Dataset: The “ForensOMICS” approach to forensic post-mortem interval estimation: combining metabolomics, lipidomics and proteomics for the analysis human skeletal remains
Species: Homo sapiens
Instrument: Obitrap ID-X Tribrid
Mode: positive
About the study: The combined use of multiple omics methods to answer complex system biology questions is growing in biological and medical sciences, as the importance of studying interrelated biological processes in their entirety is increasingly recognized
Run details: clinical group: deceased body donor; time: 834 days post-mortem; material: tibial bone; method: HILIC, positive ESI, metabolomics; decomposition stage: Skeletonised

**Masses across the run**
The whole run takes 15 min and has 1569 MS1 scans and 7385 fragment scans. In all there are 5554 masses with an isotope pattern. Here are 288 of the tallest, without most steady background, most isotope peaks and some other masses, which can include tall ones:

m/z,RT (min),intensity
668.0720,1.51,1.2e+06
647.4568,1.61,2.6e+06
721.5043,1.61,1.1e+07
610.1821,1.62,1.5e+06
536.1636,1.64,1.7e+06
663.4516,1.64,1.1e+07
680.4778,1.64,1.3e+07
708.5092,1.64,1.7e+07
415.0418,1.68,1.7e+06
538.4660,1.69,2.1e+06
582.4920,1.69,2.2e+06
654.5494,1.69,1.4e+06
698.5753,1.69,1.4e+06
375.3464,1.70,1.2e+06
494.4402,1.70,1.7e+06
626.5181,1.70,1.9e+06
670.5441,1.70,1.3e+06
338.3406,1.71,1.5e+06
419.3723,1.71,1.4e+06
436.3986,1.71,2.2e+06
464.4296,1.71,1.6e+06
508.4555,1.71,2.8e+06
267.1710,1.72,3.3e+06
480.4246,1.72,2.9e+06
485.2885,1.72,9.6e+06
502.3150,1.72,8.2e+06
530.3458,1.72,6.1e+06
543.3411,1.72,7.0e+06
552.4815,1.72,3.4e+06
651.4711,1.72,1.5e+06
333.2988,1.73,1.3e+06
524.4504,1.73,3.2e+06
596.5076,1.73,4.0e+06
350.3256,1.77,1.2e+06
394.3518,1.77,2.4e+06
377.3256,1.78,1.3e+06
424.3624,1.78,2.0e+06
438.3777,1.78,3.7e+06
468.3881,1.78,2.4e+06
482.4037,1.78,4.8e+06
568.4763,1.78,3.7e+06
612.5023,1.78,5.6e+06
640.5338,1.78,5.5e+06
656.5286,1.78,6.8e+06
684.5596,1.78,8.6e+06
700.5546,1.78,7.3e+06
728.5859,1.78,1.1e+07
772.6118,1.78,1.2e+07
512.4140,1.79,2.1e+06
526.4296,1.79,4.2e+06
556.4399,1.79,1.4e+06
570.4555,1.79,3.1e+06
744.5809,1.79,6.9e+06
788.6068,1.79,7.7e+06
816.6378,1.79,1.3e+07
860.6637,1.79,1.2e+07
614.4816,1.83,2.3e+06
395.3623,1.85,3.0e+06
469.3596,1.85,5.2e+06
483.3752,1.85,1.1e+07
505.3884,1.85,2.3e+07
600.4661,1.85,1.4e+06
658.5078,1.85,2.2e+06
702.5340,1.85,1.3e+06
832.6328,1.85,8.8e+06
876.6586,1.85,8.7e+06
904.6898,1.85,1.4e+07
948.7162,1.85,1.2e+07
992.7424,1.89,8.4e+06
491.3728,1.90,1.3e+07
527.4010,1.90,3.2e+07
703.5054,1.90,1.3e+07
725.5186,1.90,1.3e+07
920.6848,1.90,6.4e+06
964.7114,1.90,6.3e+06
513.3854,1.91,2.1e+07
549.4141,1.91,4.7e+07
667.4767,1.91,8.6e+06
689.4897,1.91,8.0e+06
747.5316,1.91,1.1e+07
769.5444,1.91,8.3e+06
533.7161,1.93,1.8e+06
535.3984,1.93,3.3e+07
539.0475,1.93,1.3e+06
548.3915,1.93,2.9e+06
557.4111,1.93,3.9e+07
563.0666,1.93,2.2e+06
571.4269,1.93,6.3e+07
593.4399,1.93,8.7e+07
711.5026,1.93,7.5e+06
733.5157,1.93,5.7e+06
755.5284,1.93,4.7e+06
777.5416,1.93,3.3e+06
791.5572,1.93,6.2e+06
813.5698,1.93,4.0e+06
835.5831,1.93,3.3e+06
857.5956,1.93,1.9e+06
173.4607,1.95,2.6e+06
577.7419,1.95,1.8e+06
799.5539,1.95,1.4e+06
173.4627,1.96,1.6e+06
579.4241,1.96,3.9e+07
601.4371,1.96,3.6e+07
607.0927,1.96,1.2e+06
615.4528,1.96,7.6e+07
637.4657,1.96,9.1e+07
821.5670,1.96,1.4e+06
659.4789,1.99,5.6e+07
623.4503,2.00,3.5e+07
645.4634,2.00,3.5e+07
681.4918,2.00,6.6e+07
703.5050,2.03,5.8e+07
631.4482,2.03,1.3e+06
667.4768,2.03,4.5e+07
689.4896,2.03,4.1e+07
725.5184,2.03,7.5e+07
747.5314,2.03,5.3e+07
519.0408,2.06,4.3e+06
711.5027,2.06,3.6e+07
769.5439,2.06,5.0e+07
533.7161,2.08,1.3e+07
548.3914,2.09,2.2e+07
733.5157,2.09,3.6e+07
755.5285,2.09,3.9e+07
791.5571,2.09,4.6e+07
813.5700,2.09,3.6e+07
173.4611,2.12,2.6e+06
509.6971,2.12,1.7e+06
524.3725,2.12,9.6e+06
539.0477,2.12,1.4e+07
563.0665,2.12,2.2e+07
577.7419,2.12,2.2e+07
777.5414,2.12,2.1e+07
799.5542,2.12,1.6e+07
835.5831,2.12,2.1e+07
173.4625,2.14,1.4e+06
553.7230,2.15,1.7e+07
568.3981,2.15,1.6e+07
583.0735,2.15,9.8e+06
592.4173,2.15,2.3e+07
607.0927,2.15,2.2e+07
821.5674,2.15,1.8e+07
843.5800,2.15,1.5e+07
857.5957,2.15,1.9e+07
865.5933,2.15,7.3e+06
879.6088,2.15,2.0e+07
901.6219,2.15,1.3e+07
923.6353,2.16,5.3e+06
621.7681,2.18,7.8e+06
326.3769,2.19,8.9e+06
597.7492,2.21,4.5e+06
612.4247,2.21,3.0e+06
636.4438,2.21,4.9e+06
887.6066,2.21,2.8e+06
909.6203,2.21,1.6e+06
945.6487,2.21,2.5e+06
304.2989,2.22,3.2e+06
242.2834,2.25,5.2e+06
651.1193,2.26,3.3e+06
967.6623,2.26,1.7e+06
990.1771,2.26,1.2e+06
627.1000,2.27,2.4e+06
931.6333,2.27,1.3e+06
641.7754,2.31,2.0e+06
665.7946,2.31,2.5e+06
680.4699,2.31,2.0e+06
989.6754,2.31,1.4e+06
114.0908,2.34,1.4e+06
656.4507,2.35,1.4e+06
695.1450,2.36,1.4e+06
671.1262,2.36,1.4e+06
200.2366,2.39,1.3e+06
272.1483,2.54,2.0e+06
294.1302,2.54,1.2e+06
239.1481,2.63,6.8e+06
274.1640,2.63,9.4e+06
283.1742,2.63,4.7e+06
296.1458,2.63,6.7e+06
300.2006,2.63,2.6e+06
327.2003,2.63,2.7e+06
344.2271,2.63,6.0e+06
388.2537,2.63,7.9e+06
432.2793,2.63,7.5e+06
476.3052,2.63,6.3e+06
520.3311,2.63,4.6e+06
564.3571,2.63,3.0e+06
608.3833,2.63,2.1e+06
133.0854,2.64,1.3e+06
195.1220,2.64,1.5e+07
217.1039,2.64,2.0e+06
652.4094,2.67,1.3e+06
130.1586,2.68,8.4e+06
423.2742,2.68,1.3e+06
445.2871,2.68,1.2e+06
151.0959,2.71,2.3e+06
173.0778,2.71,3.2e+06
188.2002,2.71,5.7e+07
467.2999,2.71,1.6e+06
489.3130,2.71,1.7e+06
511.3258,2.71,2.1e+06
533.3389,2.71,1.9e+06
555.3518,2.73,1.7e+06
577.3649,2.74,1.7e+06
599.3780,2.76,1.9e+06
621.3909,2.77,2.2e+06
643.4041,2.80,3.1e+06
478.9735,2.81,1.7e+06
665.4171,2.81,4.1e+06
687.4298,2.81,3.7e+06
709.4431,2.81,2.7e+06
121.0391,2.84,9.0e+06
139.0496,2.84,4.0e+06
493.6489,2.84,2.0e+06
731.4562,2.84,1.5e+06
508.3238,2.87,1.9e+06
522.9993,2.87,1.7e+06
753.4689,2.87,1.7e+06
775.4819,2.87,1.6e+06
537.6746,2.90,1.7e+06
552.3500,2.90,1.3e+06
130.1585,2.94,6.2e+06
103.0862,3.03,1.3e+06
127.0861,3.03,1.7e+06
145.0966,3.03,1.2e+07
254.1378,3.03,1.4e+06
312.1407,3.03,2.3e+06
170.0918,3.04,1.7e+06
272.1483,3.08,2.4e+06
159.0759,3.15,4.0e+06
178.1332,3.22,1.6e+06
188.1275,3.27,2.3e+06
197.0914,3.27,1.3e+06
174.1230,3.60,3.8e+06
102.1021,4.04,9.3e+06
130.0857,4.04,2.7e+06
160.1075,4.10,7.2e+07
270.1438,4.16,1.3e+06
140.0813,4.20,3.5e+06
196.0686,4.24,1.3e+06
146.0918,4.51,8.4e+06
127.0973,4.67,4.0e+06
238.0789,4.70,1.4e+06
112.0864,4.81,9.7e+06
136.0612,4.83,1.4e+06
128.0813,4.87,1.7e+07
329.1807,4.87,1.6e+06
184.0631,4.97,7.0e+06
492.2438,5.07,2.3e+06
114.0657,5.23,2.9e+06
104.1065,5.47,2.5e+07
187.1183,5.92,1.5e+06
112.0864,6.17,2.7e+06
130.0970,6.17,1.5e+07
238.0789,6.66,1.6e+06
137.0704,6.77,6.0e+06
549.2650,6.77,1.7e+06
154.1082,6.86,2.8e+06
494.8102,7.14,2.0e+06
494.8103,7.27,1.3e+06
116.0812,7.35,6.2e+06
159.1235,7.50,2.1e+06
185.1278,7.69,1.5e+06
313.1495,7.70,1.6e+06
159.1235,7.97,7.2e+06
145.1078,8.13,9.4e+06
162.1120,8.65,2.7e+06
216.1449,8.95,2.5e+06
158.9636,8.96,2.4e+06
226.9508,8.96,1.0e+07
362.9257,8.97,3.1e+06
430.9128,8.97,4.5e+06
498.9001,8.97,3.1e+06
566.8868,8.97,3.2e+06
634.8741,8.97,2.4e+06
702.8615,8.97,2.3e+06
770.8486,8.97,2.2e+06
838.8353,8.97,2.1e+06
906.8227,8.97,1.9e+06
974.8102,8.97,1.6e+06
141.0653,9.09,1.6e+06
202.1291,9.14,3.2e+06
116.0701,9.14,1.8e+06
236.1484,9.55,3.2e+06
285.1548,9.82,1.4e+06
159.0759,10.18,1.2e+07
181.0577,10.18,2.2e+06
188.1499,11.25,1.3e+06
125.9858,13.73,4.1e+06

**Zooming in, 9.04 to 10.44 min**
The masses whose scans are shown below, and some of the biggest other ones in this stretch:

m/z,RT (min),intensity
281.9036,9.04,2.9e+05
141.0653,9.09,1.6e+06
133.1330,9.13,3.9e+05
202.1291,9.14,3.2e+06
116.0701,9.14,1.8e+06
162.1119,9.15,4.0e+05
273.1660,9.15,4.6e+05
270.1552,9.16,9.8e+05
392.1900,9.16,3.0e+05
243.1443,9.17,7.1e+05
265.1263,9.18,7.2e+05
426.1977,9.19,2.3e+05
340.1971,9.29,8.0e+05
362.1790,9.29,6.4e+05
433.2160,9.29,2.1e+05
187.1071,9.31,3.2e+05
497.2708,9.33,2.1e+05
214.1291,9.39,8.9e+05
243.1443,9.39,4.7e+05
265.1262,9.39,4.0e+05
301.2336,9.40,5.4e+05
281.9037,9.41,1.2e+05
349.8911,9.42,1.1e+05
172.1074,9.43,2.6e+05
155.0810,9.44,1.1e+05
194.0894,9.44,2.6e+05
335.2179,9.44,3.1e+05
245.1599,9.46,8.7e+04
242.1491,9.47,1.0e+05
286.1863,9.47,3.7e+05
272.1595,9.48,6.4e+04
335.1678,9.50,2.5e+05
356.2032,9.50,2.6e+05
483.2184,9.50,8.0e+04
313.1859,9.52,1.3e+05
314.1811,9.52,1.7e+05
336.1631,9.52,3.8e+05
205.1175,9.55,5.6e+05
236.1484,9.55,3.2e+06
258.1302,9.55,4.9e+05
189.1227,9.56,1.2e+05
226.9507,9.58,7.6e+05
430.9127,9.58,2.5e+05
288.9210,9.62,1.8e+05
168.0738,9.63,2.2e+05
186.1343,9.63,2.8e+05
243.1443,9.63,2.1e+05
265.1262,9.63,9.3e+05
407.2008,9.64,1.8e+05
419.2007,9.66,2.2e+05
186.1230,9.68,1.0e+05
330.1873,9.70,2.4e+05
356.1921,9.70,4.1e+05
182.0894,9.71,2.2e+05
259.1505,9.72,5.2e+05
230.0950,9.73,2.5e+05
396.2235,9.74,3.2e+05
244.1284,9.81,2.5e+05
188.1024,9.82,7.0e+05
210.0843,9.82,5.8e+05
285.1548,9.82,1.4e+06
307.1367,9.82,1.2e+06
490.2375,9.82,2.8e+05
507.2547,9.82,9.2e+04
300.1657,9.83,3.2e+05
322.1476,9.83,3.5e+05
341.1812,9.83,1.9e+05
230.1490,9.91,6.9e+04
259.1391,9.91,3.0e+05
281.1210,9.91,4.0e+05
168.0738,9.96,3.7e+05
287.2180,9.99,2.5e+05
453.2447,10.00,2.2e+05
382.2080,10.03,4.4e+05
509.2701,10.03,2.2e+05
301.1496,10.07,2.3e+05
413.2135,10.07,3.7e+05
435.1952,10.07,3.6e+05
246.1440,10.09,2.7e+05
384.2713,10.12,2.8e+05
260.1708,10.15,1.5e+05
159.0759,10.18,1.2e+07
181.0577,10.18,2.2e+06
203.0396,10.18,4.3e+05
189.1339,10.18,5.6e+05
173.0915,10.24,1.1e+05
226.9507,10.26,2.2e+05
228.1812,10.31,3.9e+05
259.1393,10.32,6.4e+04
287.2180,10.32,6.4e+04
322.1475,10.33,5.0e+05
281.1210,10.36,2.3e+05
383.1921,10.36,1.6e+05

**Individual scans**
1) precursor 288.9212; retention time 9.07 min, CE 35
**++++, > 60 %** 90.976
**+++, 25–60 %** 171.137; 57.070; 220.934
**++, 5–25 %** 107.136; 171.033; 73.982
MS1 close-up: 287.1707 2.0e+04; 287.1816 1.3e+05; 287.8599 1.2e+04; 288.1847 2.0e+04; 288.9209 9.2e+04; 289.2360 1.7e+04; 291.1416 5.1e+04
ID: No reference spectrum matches. Formula: undetermined.

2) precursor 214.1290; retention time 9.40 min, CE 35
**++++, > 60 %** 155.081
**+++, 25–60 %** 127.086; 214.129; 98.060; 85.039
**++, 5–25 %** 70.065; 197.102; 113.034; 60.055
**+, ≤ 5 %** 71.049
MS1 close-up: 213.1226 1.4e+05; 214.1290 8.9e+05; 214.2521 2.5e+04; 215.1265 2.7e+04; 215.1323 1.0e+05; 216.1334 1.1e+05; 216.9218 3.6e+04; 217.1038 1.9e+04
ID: Ion C8H16N5O2+, likely [M+H]+ of C8H15N5O2; structure open. Confidence 1.00.
Candidates for C8H15N5O2 [M+H]+, with the chance of each: 2-[3-[(2S)-3,6-dioxopiperazin-2-yl]propyl]guanidine, NC(N)=NCCCC1NC(=O)CNC1=O: 0.46; other: 0.54
Fragment ions: 70.065 = C4H8N+; 85.039 = C3H5N2O+; 98.060 = C5H8NO+; 113.034 = C4H5N2O2+; 127.086 = C6H11N2O+ (loss of C2H5N3O); 155.081 = C7H11N2O2+ (loss of CH5N3); 197.102 = C8H13N4O2+ (loss of NH3); 214.129 = C8H16N5O2+ (precursor)

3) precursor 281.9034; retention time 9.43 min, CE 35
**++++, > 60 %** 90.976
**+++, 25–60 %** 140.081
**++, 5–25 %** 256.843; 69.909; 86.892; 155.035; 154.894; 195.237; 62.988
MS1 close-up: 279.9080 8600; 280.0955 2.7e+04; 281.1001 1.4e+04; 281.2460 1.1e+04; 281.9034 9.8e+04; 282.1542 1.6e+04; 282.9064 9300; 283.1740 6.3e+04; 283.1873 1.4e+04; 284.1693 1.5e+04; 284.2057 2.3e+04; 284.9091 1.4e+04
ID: Reads as inorganic or metal-containing ion. Confidence 0.65.

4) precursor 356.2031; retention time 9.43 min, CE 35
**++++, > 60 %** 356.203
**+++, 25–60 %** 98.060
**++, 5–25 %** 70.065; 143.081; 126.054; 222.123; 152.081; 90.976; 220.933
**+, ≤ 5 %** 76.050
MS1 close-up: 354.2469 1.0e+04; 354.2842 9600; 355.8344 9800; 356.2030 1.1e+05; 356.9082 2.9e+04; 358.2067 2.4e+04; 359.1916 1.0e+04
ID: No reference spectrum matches. Formula: undetermined.

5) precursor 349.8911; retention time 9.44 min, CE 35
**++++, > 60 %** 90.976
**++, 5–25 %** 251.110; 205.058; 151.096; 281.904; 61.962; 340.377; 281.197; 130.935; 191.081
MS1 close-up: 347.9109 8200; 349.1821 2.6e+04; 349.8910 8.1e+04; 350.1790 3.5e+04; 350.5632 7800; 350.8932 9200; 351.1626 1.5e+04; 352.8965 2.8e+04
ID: Reads as inorganic or metal-containing ion. This scan alone may not settle the call. Confidence 0.78.

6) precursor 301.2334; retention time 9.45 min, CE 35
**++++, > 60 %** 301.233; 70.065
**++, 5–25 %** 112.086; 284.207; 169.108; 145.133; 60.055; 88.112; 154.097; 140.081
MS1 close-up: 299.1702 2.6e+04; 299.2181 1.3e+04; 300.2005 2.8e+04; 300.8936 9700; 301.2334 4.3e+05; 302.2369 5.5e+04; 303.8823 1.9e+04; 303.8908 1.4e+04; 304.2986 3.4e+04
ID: Ion C13H29N6O2+, likely [M+H]+ of C13H28N6O2; structure open. Confidence 0.98.
Candidates for C13H28N6O2 [M+H]+, with the chance of each: CC(C)CCNC(=O)CNC(=O)C(N)CCCN=C(N)N (in silico): 0.09; CCC(C)CNC(=O)CNC(=O)C(N)CCCN=C(N)N (in silico): 0.08; other: 0.83
Fragment ions: 70.065 = C4H8N+; 88.112 = C5H14N+; 112.086 = C5H10N3+; 140.081 = C6H10N3O+; 145.133 = C7H17N2O+; 154.097 = C7H12N3O+; 169.108 = C7H13N4O+; 284.207 = C13H26N5O2+ (loss of NH3); 301.233 = C13H29N6O2+ (precursor)

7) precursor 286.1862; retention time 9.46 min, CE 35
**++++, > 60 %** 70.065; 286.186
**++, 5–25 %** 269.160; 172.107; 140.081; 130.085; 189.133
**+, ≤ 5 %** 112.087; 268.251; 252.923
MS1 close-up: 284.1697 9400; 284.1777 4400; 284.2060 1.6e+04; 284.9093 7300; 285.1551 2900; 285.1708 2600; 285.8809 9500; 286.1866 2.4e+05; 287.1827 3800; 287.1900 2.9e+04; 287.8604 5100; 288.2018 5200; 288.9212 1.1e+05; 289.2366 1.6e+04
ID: Ion C12H24N5O3+, likely [M+H]+ of C12H23N5O3; structure open. Confidence 1.00. Likely class: Carboxylic acids and derivatives.
Fragment ions: 70.065 = C4H8N+; 130.085 = C6H12NO2+; 140.081 = C6H10N3O+; 172.107 = C7H14N3O2+; 189.133 = C7H17N4O2+ (loss of C5H7NO); 269.160 = C12H21N4O3+ (loss of NH3); 286.186 = C12H24N5O3+ (precursor)

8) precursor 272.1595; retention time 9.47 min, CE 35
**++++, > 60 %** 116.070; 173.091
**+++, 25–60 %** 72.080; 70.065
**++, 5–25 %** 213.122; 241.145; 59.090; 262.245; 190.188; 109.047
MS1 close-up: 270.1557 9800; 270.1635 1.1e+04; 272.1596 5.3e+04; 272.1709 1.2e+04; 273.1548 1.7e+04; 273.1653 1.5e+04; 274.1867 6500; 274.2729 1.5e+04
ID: [M+H]+ of C12H21N3O4; a weak lead is Val-Gly-Pro, CC(C)C(N)C(=O)NCC(=O)N1CCCC1C(=O)O or something close to it. Confidence 0.56.
Fragment ions: 70.065 = C4H8N+; 72.080 = C4H10N+; 116.070 = C5H10NO2+; 173.091 = C7H13N2O3+ (loss of C5H9NO); 213.122 = C10H17N2O3+ (loss of C2H5NO)

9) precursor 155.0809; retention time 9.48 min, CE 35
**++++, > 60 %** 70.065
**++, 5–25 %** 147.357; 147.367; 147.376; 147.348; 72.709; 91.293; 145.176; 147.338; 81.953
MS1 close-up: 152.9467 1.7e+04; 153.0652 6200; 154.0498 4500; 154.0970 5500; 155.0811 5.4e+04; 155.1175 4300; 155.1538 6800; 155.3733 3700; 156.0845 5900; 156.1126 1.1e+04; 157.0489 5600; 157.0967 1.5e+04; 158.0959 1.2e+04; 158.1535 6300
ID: The ion is C7H11N2O2+. May be an in-source fragment. Confidence 1.00.
Fragment ions: 70.065 = C4H8N+ (loss of C3H3NO2)

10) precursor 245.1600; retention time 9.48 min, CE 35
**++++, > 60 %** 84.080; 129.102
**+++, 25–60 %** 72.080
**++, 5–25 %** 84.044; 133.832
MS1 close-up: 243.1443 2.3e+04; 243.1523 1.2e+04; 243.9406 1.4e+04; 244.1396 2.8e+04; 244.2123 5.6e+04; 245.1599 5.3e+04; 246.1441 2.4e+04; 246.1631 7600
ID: Best ion formula, uncertain: C10H21N4O3+. Confidence 0.71.
Candidates for C10H20N4O3 [M+H]+, with the chance of each: CCCC(N)C(=O)NCC(=O)NC(C)C(N)=O (in silico): 0.10; CC(NC(=O)C(NC(=O)CN)C(C)C)C(N)=O (in silico): 0.03; other: 0.87
Fragment ions: 72.080 = C4H10N+; 84.044 = C4H6NO+; 84.080 = C5H10N+; 129.102 = C6H13N2O+

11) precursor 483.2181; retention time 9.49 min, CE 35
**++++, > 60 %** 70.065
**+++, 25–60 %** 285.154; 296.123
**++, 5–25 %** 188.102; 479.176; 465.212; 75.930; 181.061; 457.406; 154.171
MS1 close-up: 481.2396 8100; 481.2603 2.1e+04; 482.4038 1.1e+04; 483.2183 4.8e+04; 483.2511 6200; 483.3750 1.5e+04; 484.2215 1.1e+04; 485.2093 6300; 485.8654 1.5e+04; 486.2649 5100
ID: Best ion formula, uncertain: C20H31N6O8+. Another ion of the same compound would help confirm this. Confidence 0.74.
Fragment ions: 70.065 = C4H8N+; 181.061 = C8H9N2O3+; 188.102 = C7H14N3O3+; 285.154 = C12H21N4O4+; 296.123 = C13H18N3O5+

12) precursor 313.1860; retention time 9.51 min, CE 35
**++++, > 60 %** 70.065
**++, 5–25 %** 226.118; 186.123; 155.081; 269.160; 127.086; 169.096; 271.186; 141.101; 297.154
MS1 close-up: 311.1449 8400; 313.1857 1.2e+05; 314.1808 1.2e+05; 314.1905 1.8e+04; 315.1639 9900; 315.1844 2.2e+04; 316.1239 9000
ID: Ion C14H25N4O4+, likely [M+H]+ of C14H24N4O4; structure open. Confidence 0.97.
Fragment ions: 70.065 = C4H8N+; 127.086 = C6H11N2O+; 141.101 = C7H13N2O+; 155.081 = C7H11N2O2+; 169.096 = C8H13N2O2+; 186.123 = C8H16N3O2+; 226.118 = C10H16N3O3+ (loss of C4H9NO); 269.160 = C12H21N4O3+ (loss of C2H4O); 297.154 = C13H21N4O4+ (loss of CH4)

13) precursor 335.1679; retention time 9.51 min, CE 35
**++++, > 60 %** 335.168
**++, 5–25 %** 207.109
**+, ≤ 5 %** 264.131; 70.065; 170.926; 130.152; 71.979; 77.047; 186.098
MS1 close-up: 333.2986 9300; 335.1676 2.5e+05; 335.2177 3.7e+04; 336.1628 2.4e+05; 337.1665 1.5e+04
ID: Best ion formula, uncertain: C14H24N4NaO4+. Confidence 0.52.
Fragment ions: 70.065 = C4H8N+; 207.109 = C9H16N2NaO2+; 264.131 = C11H19N3NaO3+ (loss of C3H5NO); 335.168 = C14H24N4NaO4+ (precursor)

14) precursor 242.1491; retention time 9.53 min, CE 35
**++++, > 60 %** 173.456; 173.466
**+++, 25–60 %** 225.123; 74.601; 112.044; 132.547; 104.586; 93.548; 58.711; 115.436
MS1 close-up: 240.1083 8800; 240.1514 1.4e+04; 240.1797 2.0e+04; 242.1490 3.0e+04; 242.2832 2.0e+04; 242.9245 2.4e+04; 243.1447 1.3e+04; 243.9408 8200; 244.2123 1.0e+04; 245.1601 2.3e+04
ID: Best ion formula, uncertain: C11H20N3O3+. This scan alone may not settle the call. Some main peaks are unassigned, so the spectrum may be mixed.

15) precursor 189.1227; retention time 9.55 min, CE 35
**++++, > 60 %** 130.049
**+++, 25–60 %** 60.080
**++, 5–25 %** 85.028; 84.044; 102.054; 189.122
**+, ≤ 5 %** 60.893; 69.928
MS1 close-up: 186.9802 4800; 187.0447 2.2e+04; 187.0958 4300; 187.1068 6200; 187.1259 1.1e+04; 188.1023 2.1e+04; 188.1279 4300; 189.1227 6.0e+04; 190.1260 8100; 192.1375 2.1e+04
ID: The ion is C8H17N2O3+. Confidence 1.00.
Fragment ions: 60.080 = C3H10N+; 84.044 = C4H6NO+; 85.028 = C4H5O2+; 102.054 = C4H8NO2+ (loss of C4H9NO); 130.049 = C5H8NO3+ (loss of C3H9N); 189.122 = C8H17N2O3+ (precursor)

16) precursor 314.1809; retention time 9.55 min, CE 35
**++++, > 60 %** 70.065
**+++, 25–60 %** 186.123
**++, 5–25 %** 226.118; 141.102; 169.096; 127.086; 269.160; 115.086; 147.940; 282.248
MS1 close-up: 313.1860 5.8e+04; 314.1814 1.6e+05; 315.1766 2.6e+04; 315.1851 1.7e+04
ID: Ion C13H24N5O4+, likely [M+H]+ of C13H23N5O4; structure open. Confidence 0.98.
Candidates for C13H23N5O4 [M+H]+, with the chance of each: CC(N)C(=O)NCC(=O)N1CCCC1C(=O)NC(C)C(N)=O (in silico): 0.08; CC(NC(=O)C1CCCN1C(=O)C(C)NC(=O)CN)C(N)=O (in silico): 0.07; other: 0.85
Fragment ions: 70.065 = C4H8N+; 115.086 = C5H11N2O+; 127.086 = C6H11N2O+; 141.102 = C7H13N2O+; 169.096 = C8H13N2O2+; 186.123 = C8H16N3O2+; 226.118 = C10H16N3O3+ (loss of C3H8N2O); 269.160 = C12H21N4O3+ (loss of CH3NO)

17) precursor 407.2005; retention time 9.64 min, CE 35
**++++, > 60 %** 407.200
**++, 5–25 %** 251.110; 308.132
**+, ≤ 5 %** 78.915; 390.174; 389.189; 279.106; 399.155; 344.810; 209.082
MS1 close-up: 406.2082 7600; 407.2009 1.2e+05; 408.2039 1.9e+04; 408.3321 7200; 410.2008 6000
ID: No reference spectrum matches. Formula: undetermined. Neutral losses: NH3 to 390.174, H2O to 389.189.

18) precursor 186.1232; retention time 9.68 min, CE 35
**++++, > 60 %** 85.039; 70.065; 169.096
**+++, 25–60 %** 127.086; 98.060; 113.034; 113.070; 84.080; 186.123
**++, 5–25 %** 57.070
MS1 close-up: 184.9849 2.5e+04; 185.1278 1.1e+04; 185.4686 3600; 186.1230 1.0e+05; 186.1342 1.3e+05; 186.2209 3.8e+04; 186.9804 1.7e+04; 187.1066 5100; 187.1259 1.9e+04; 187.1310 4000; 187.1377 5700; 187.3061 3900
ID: The ion is C8H16N3O2+. Confidence 1.00.
Candidates for C8H15N3O2 [M+H]+, with the chance of each: NCCCCC1NC(=O)CNC1=O: 0.22; other: 0.78
Fragment ions: 57.070 = C4H9+; 70.065 = C4H8N+; 84.080 = C5H10N+; 85.039 = C3H5N2O+; 98.060 = C5H8NO+ (loss of C3H8N2O); 113.034 = C4H5N2O2+ (loss of C4H11N); 113.070 = C5H9N2O+ (loss of C3H7NO); 127.086 = C6H11N2O+ (loss of C2H5NO); 169.096 = C8H13N2O2+ (loss of NH3); 186.123 = C8H16N3O2+ (precursor)

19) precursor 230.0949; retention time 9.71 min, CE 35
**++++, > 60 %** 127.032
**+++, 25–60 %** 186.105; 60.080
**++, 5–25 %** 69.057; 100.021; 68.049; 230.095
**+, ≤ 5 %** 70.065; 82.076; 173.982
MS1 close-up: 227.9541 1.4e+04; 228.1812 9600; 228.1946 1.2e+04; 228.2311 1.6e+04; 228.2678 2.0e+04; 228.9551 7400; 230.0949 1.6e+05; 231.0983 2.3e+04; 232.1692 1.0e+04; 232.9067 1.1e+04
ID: Neutral formula C9H15N3O2S ([M+H]+); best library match Ergothioneine, SMILES C[N+](C)(C)C(Cc1cnc([S-])[nH]1)C(=O)O.
Fragment ions: 60.080 = C3H10N+ protonated trimethylamine; 68.049 = C4H6N+; 100.021 = C4H6NS+; 127.032 = C5H7N2S+; 186.105 = C8H16N3S+ (loss of CO2); 230.095 = C9H16N3O2S+ (precursor)

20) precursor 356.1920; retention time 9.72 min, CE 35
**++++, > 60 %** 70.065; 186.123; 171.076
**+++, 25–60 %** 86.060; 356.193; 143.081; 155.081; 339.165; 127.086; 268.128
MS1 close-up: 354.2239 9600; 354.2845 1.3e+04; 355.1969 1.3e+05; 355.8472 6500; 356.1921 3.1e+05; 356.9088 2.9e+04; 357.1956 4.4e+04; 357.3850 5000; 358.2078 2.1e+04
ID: Ion C15H26N5O5+, likely [M+H]+ of C15H25N5O5; structure open. Confidence 0.99.
Fragment ions: 70.065 = C4H8N+; 86.060 = C4H8NO+; 127.086 = C6H11N2O+; 143.081 = C6H11N2O2+; 155.081 = C7H11N2O2+; 171.076 = C7H11N2O3+; 186.123 = C8H16N3O2+; 268.128 = C12H18N3O4+ (loss of C3H8N2O); 339.165 = C15H23N4O5+ (loss of NH3); 356.193 = C15H26N5O5+ (precursor)

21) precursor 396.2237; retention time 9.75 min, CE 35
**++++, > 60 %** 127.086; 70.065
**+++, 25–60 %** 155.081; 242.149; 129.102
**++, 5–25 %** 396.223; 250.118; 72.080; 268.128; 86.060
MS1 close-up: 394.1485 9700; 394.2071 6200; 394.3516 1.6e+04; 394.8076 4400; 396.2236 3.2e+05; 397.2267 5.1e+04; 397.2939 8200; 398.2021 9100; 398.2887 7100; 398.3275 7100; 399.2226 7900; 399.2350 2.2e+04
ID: Ion C18H30N5O5+, likely [M+H]+ of C18H29N5O5; structure open. Confidence 0.96. Likely class: Carboxylic acids and derivatives.
Candidates for C18H29N5O5 [M+H]+, with the chance of each: NCC(=O)N1CCCC1C(=O)N1CC(O)CC1C(=O)NCC(=O)N1CCCC1 (in silico): 0.15; other: 0.85
Fragment ions: 70.065 = C4H8N+; 72.080 = C4H10N+; 86.060 = C4H8NO+; 127.086 = C6H11N2O+; 129.102 = C6H13N2O+; 155.081 = C7H11N2O2+; 242.149 = C11H20N3O3+; 250.118 = C12H16N3O3+; 268.128 = C12H18N3O4+; 396.223 = C18H30N5O5+ (precursor)

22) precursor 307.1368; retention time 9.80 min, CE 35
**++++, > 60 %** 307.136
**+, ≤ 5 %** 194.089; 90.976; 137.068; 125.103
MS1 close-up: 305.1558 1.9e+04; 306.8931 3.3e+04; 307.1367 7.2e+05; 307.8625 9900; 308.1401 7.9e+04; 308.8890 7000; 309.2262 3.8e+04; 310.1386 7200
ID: The ion is C12H20N4NaO4+. Confidence 0.94.
Fragment ions: 125.103 = C5H14N2Na+; 137.068 = C5H10N2NaO+; 194.089 = C7H13N3NaO2+; 307.136 = C12H20N4NaO4+ (precursor)

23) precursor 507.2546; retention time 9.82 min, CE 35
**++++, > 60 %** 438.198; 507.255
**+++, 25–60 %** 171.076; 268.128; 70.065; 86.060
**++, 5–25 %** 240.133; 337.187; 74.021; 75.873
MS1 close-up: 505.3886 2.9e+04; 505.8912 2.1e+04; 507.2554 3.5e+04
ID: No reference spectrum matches. Formula: undetermined.

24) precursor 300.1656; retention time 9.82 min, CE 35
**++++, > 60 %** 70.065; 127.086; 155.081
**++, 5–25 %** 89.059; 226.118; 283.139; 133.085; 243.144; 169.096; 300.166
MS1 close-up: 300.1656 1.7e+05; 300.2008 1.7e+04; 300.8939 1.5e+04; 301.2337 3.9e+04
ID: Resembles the [M+H]+ spectrum of H-Gly-Pro-Gly-NH2 (NCC(=O)N1CCCC1C(=O)NCC(N)=O, m/z 229.1295); the precursor differs by +C3H5NO. Ion C12H22N5O4+, neutral C12H21N5O4. Likely change: an alanine-size residue added. The formula is firmer than the structure.
Fragment ions: 70.065 = C4H8N+; 127.086 = C6H11N2O+; 155.081 = C7H11N2O2+; 226.118 = C10H16N3O3+ (loss of C2H6N2O); 243.144 = C10H19N4O3+ (loss of C2H3NO); 283.139 = C12H19N4O4+ (loss of NH3); 300.166 = C12H22N5O4+ (precursor)

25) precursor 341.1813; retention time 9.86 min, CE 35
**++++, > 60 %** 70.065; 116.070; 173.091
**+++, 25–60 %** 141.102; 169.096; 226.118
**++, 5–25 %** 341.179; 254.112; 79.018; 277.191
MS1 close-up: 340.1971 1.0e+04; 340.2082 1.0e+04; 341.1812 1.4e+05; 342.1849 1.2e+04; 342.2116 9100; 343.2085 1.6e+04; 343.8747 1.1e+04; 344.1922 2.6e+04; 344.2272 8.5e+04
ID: Ion C15H25N4O5+, likely [M+H]+ of C15H24N4O5; structure open. Confidence 0.99.
Candidates for C15H24N4O5 [M+H]+, with the chance of each: CC(NC(=O)C1CCCN1)C(=O)NCC(=O)N1CCCC1C(=O)O (in silico): 0.23; other: 0.77
Fragment ions: 70.065 = C4H8N+; 79.018 = C5H3O+; 116.070 = C5H10NO2+; 141.102 = C7H13N2O+; 169.096 = C8H13N2O2+; 173.091 = C7H13N2O3+; 226.118 = C10H16N3O3+; 254.112 = C11H16N3O4+ (loss of C4H9NO); 341.179 = C15H25N4O5+ (precursor)

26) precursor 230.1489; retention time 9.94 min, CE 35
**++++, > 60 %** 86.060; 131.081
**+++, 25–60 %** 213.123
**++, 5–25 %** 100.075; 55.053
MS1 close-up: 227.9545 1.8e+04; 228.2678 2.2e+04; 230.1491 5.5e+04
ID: Ion C10H20N3O3+, likely [M+H]+ of C10H19N3O3; structure open. Confidence 1.00.
Fragment ions: 55.053 = C4H7+; 86.060 = C4H8NO+; 100.075 = C5H10NO+; 131.081 = C5H11N2O2+ (loss of C5H9NO); 213.123 = C10H17N2O3+ (loss of NH3)

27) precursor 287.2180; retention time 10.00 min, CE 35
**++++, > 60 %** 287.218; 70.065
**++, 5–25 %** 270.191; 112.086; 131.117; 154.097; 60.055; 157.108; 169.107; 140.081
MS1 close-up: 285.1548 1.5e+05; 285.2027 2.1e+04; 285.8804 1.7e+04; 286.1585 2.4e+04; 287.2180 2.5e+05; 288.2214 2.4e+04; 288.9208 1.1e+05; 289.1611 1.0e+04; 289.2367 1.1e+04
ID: Ion C12H27N6O2+, likely [M+H]+ of C12H26N6O2; structure open. Confidence 0.97.
Candidates for C12H26N6O2 [M+H]+, with the chance of each: CC(C)CNC(=O)CNC(=O)C(N)CCCN=C(N)N (in silico): 0.19; other: 0.81
Fragment ions: 70.065 = C4H8N+; 112.086 = C5H10N3+; 131.117 = C6H15N2O+; 140.081 = C6H10N3O+; 154.097 = C7H12N3O+; 157.108 = C6H13N4O+; 169.107 = C7H13N4O+; 270.191 = C12H24N5O2+ (loss of NH3); 287.218 = C12H27N6O2+ (precursor)

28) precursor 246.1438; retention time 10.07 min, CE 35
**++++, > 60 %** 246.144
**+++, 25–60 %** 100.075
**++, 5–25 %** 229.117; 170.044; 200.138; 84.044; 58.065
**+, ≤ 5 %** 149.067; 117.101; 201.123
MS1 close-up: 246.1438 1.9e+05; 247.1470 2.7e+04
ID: The ion is C10H20N3O4+. Confidence 0.90.
Fragment ions: 58.065 = C3H8N+; 84.044 = C4H6NO+; 100.075 = C5H10NO+; 117.101 = C5H13N2O+; 200.138 = C9H18N3O2+ (loss of CH2O2); 201.123 = C9H17N2O3+ (loss of CH3NO); 229.117 = C10H17N2O4+ (loss of NH3); 246.144 = C10H20N3O4+ (precursor)

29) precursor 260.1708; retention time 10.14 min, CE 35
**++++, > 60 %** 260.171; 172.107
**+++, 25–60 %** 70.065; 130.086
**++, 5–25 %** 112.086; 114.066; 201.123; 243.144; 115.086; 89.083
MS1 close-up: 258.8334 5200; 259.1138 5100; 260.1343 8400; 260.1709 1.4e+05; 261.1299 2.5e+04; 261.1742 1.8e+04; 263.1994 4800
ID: Ion C10H22N5O3+, likely [M+H]+ of C10H21N5O3; structure open. Confidence 0.91.
Fragment ions: 70.065 = C4H8N+; 112.086 = C5H10N3+; 114.066 = C4H8N3O+; 115.086 = C5H11N2O+; 130.086 = C6H12NO2+; 172.107 = C7H14N3O2+ (loss of C3H8N2O); 201.123 = C9H17N2O3+ (loss of CH5N3); 243.144 = C10H19N4O3+ (loss of NH3); 260.171 = C10H22N5O3+ (precursor)

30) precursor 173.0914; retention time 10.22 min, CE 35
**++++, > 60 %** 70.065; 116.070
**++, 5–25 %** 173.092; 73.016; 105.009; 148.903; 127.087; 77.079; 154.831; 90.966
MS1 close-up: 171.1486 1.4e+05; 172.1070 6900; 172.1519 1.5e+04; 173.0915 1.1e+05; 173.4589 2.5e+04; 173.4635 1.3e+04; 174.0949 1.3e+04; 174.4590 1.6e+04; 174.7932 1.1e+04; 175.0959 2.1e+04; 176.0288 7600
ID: [M+H]+ of C7H12N2O3: Glycyl-L-proline, NCC(=O)N1CCCC1C(=O)O, or an isomer much like it. Confidence 0.93. Likely class: Carboxylic acids and derivatives.
Fragment ions: 70.065 = C4H8N+; 116.070 = C5H10NO2+ (loss of C2H3NO); 127.087 = C6H11N2O+ (loss of CH2O2); 173.092 = C7H13N2O3+ (precursor)

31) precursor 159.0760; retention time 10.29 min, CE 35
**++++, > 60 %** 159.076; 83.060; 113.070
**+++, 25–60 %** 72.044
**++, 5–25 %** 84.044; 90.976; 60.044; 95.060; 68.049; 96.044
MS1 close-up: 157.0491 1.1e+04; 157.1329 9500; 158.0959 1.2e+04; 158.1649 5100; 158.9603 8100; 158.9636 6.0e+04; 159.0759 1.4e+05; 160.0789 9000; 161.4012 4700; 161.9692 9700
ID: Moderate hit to 5-hydroxyectoine, N1=C(C)NCC(O)C1C(=O)O; C6H10N2O3 as [M+H]+. The formula is firmer than the structure.
Fragment ions: 60.044 = C2H6NO+ (loss of C4H5NO2); 72.044 = C3H6NO+ (loss of C3H5NO2); 83.060 = C4H7N2+ (loss of C2H4O3); 84.044 = C4H6NO+ (loss of C2H5NO2); 95.060 = C5H7N2+ (loss of CH2O2 + H2O); 96.044 = C5H6NO+ (loss of CH5NO2); 113.070 = C5H9N2O+ (loss of CH2O2); 159.076 = C6H11N2O3+ (precursor)

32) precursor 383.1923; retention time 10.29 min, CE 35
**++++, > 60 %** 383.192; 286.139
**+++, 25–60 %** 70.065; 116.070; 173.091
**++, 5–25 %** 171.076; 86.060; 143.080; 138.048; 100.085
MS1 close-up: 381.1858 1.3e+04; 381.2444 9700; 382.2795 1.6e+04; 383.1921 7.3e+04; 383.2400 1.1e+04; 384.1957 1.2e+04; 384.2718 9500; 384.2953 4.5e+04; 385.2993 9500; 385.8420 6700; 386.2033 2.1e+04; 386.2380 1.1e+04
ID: Ion C17H27N4O6+, likely [M+H]+ of C17H26N4O6; structure open. Confidence 0.94.
Candidates for C17H26N4O6 [M+H]+, with the chance of each: O=C(O)C1CCCN1C(=O)CNC(=O)C1CC(O)CN1C(=O)C1CCCN1 (in silico): 0.20; other: 0.80
Fragment ions: 70.065 = C4H8N+; 86.060 = C4H8NO+; 100.085 = C4H10N3+; 116.070 = C5H10NO2+; 143.080 = C6H11N2O2+; 171.076 = C7H11N2O3+; 173.091 = C7H13N2O3+; 286.139 = C12H20N3O5+ (loss of C5H7NO); 383.192 = C17H27N4O6+ (precursor)

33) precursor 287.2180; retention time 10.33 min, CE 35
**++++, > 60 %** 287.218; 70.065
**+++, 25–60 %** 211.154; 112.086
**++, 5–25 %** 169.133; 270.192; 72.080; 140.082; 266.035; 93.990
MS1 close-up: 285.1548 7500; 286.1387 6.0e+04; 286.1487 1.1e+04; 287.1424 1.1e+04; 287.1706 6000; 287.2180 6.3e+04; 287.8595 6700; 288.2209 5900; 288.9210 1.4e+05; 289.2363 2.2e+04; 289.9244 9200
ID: Ion C12H27N6O2+, likely [M+H]+ of C12H26N6O2; structure open. Confidence 0.95.
Candidates for C12H26N6O2 [M+H]+, with the chance of each: CNC(=O)C(NC(=O)C(N)CCCN=C(N)N)C(C)C (in silico): 0.16; other: 0.84
Fragment ions: 70.065 = C4H8N+; 72.080 = C4H10N+; 112.086 = C5H10N3+; 140.082 = C6H10N3O+; 169.133 = C9H17N2O+; 211.154 = C10H19N4O+ (loss of C2H8N2O); 270.192 = C12H24N5O2+ (loss of NH3); 287.218 = C12H27N6O2+ (precursor)

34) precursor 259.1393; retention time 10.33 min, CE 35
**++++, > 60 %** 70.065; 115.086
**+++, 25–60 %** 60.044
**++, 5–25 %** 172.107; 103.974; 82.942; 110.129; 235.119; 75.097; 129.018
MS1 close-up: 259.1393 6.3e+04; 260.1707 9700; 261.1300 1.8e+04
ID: The ion is C10H19N4O4+. Confidence 0.90.
Fragment ions: 60.044 = C2H6NO+; 70.065 = C4H8N+; 115.086 = C5H11N2O+; 172.107 = C7H14N3O2+ (loss of C3H5NO2)

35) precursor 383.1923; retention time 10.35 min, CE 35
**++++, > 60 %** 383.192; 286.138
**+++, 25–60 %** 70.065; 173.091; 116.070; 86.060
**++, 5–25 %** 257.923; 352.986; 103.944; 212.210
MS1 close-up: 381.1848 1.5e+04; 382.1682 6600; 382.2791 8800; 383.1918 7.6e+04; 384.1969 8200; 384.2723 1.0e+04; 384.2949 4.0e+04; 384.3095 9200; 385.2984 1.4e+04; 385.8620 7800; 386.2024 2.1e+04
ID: Ion C17H27N4O6+, likely [M+H]+ of C17H26N4O6; structure open. Confidence 0.93.
Candidates for C17H26N4O6 [M+H]+, with the chance of each: O=C(O)C1CCCN1C(=O)CNC(=O)C1CC(O)CN1C(=O)C1CCCN1 (in silico): 0.20; other: 0.80
Fragment ions: 70.065 = C4H8N+; 86.060 = C4H8NO+; 116.070 = C5H10NO2+; 173.091 = C7H13N2O3+; 286.138 = C12H20N3O5+ (loss of C5H7NO); 383.192 = C17H27N4O6+ (precursor)

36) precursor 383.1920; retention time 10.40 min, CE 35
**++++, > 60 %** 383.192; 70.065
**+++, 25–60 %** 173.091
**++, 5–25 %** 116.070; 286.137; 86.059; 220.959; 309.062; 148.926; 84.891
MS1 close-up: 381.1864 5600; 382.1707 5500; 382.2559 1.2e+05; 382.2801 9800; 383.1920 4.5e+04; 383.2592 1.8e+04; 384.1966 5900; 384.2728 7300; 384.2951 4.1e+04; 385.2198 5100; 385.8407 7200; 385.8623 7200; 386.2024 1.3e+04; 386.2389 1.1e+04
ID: Ion C17H27N4O6+, likely [M+H]+ of C17H26N4O6; structure open. Confidence 0.92.
Candidates for C17H26N4O6 [M+H]+, with the chance of each: O=C(O)C1CCCN1C(=O)CNC(=O)C1CC(O)CN1C(=O)C1CCCN1 (in silico): 0.20; other: 0.80
Fragment ions: 70.065 = C4H8N+; 86.059 = C4H8NO+; 116.070 = C5H10NO2+; 173.091 = C7H13N2O3+; 286.137 = C12H20N3O5+ (loss of C5H7NO); 383.192 = C17H27N4O6+ (precursor)

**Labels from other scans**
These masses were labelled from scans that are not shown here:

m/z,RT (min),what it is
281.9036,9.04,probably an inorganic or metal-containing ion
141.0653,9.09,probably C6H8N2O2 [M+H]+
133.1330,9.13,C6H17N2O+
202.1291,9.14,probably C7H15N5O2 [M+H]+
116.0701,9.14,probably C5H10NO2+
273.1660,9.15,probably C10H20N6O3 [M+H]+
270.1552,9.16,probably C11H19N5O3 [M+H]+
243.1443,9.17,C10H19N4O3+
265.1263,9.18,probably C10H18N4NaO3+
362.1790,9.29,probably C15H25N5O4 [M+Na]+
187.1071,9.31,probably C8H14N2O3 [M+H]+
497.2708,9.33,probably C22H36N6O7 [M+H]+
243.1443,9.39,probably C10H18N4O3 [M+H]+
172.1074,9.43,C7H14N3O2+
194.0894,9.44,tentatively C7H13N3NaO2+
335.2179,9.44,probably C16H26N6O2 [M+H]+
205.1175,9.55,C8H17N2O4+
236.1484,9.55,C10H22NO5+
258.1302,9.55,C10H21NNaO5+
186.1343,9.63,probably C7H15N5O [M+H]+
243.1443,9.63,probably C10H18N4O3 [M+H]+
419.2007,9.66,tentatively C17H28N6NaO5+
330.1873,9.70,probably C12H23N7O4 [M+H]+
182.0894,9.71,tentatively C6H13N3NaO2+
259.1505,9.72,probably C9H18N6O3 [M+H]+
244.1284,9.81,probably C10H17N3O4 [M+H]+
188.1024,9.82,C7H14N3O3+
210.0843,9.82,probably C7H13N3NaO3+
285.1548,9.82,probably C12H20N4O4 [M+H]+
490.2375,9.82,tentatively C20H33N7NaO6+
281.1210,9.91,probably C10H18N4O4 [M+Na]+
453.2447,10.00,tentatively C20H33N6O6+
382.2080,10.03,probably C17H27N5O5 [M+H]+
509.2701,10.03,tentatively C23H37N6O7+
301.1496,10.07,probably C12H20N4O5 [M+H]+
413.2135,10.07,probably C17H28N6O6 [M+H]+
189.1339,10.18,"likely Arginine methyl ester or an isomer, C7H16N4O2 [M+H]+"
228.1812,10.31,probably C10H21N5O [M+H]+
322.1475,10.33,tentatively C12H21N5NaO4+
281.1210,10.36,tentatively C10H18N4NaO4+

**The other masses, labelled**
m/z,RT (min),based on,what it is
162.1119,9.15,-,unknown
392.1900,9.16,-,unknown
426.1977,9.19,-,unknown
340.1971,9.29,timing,probably [M+H]+ of the molecule that gives 362.1790 (C15H25N5O4)
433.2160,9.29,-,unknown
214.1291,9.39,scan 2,probably C8H15N5O2 [M+H]+
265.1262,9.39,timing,probably [M+Na]+ of the molecule that gives 243.1443 (C10H18N4O3)
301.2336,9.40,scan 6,probably C13H28N6O2 [M+H]+
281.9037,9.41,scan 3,probably an inorganic or metal-containing ion
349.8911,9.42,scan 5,probably an inorganic or metal-containing ion
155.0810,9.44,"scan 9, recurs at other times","C7H11N2O2+ (perhaps background, or a peak's tail)"
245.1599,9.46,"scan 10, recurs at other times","tentatively C10H21N4O3+ (perhaps background, or a peak's tail)"
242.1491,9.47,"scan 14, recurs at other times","tentatively C11H20N3O3+ (the spectrum may be mixed) (perhaps background, or a peak's tail)"
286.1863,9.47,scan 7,probably C12H23N5O3 [M+H]+
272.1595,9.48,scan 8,"tentatively Val-Gly-Pro or an isomer, C12H21N3O4 [M+H]+"
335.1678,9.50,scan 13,tentatively C14H24N4NaO4+
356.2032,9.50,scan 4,unknown
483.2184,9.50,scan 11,tentatively C20H31N6O8+
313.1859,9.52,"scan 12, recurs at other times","probably C14H24N4O4 [M+H]+ (perhaps background, or a peak's tail)"
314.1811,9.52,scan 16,probably C13H23N5O4 [M+H]+
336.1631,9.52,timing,probably [M+Na]+ of the molecule that gives 314.1811 (C13H23N5O4)
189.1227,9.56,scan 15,C8H17N2O3+
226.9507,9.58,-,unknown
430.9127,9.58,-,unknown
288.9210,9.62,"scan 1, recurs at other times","unknown (perhaps background, or a peak's tail)"
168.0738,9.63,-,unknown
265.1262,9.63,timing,probably [M+Na]+ of the molecule that gives 243.1443 (C10H18N4O3)
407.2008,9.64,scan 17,unknown
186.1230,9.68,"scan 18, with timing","C8H16N3O2+, probably an in-source fragment of the molecule that gives 356.1921 (C15H25N5O5)"
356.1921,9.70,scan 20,probably C15H25N5O5 [M+H]+
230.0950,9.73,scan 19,"putatively Ergothioneine, C9H15N3O2S [M+H]+"
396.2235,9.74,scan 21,probably C18H29N5O5 [M+H]+
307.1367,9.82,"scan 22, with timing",probably [M+Na]+ of the molecule that gives 285.1548 (C12H20N4O4)
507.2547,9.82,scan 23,unknown
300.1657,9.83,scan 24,probably C12H21N5O4 [M+H]+
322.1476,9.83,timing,probably [M+Na]+ of the molecule that gives 300.1657 (C12H21N5O4)
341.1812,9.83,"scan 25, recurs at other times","probably C15H24N4O5 [M+H]+ (perhaps background, or a peak's tail)"
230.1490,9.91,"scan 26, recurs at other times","probably C10H19N3O3 [M+H]+ (perhaps background, or a peak's tail)"
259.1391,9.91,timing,probably [M+H]+ of the molecule that gives 281.1210 (C10H18N4O4)
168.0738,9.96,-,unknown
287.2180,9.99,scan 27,probably C12H26N6O2 [M+H]+
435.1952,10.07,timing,probably [M+Na]+ of the molecule that gives 413.2135 (C17H28N6O6)
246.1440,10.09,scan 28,C10H20N3O4+
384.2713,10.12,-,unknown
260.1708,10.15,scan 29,probably C10H21N5O3 [M+H]+
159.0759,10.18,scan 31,"tentatively 5-hydroxyectoine or an isomer, C6H10N2O3 [M+H]+"
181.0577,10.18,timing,probably [M+Na]+ of the molecule that gives 159.0759 (tentatively 5-hydroxyectoine or an isomer)
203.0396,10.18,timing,probably [M+2Na-H]+ of the molecule that gives 159.0759 (tentatively 5-hydroxyectoine or an isomer)
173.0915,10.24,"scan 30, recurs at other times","Glycyl-L-proline or an isomer, C7H12N2O3 [M+H]+ (perhaps background, or a peak's tail)"
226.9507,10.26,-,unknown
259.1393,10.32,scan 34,C10H19N4O4+
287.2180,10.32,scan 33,probably C12H26N6O2 [M+H]+
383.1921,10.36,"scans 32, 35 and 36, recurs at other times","probably C17H26N4O6 [M+H]+ (perhaps background, or a peak's tail)"

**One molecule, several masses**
- At 9.29 min, 2 masses probably come from one molecule, C15H25N5O4: 362.1790 [M+Na]+ and 340.1971 [M+H]+.
- At 9.39 min, 2 masses probably come from one molecule, C10H18N4O3: 243.1443 [M+H]+ and 265.1262 [M+Na]+.
- At 9.52 min, 2 masses probably come from one molecule, C13H23N5O4: 314.1811 [M+H]+ and 336.1631 [M+Na]+.
- At 9.63 min, 2 masses probably come from one molecule, C10H18N4O3: 243.1443 [M+H]+ and 265.1262 [M+Na]+.
- At 9.70 min, 2 masses probably come from one molecule, C15H25N5O5: 356.1921 [M+H]+ and 186.1230 fragment.
- At 9.82 min, 2 masses probably come from one molecule, C12H20N4O4: 285.1548 [M+H]+ and 307.1367 [M+Na]+.
- At 9.83 min, 2 masses probably come from one molecule, C12H21N5O4: 300.1657 [M+H]+ and 322.1476 [M+Na]+.
- At 9.91 min, 2 masses probably come from one molecule, C10H18N4O4: 281.1210 [M+Na]+ and 259.1391 [M+H]+.
- At 10.07 min, 2 masses probably come from one molecule, C17H28N6O6: 413.2135 [M+H]+ and 435.1952 [M+Na]+.
- At 10.18 min, 3 masses probably come from one molecule, tentatively 5-hydroxyectoine or an isomer (C6H10N2O3): 159.0759 [M+H]+, 181.0577 [M+Na]+ and 203.0396 [M+2Na-H]+.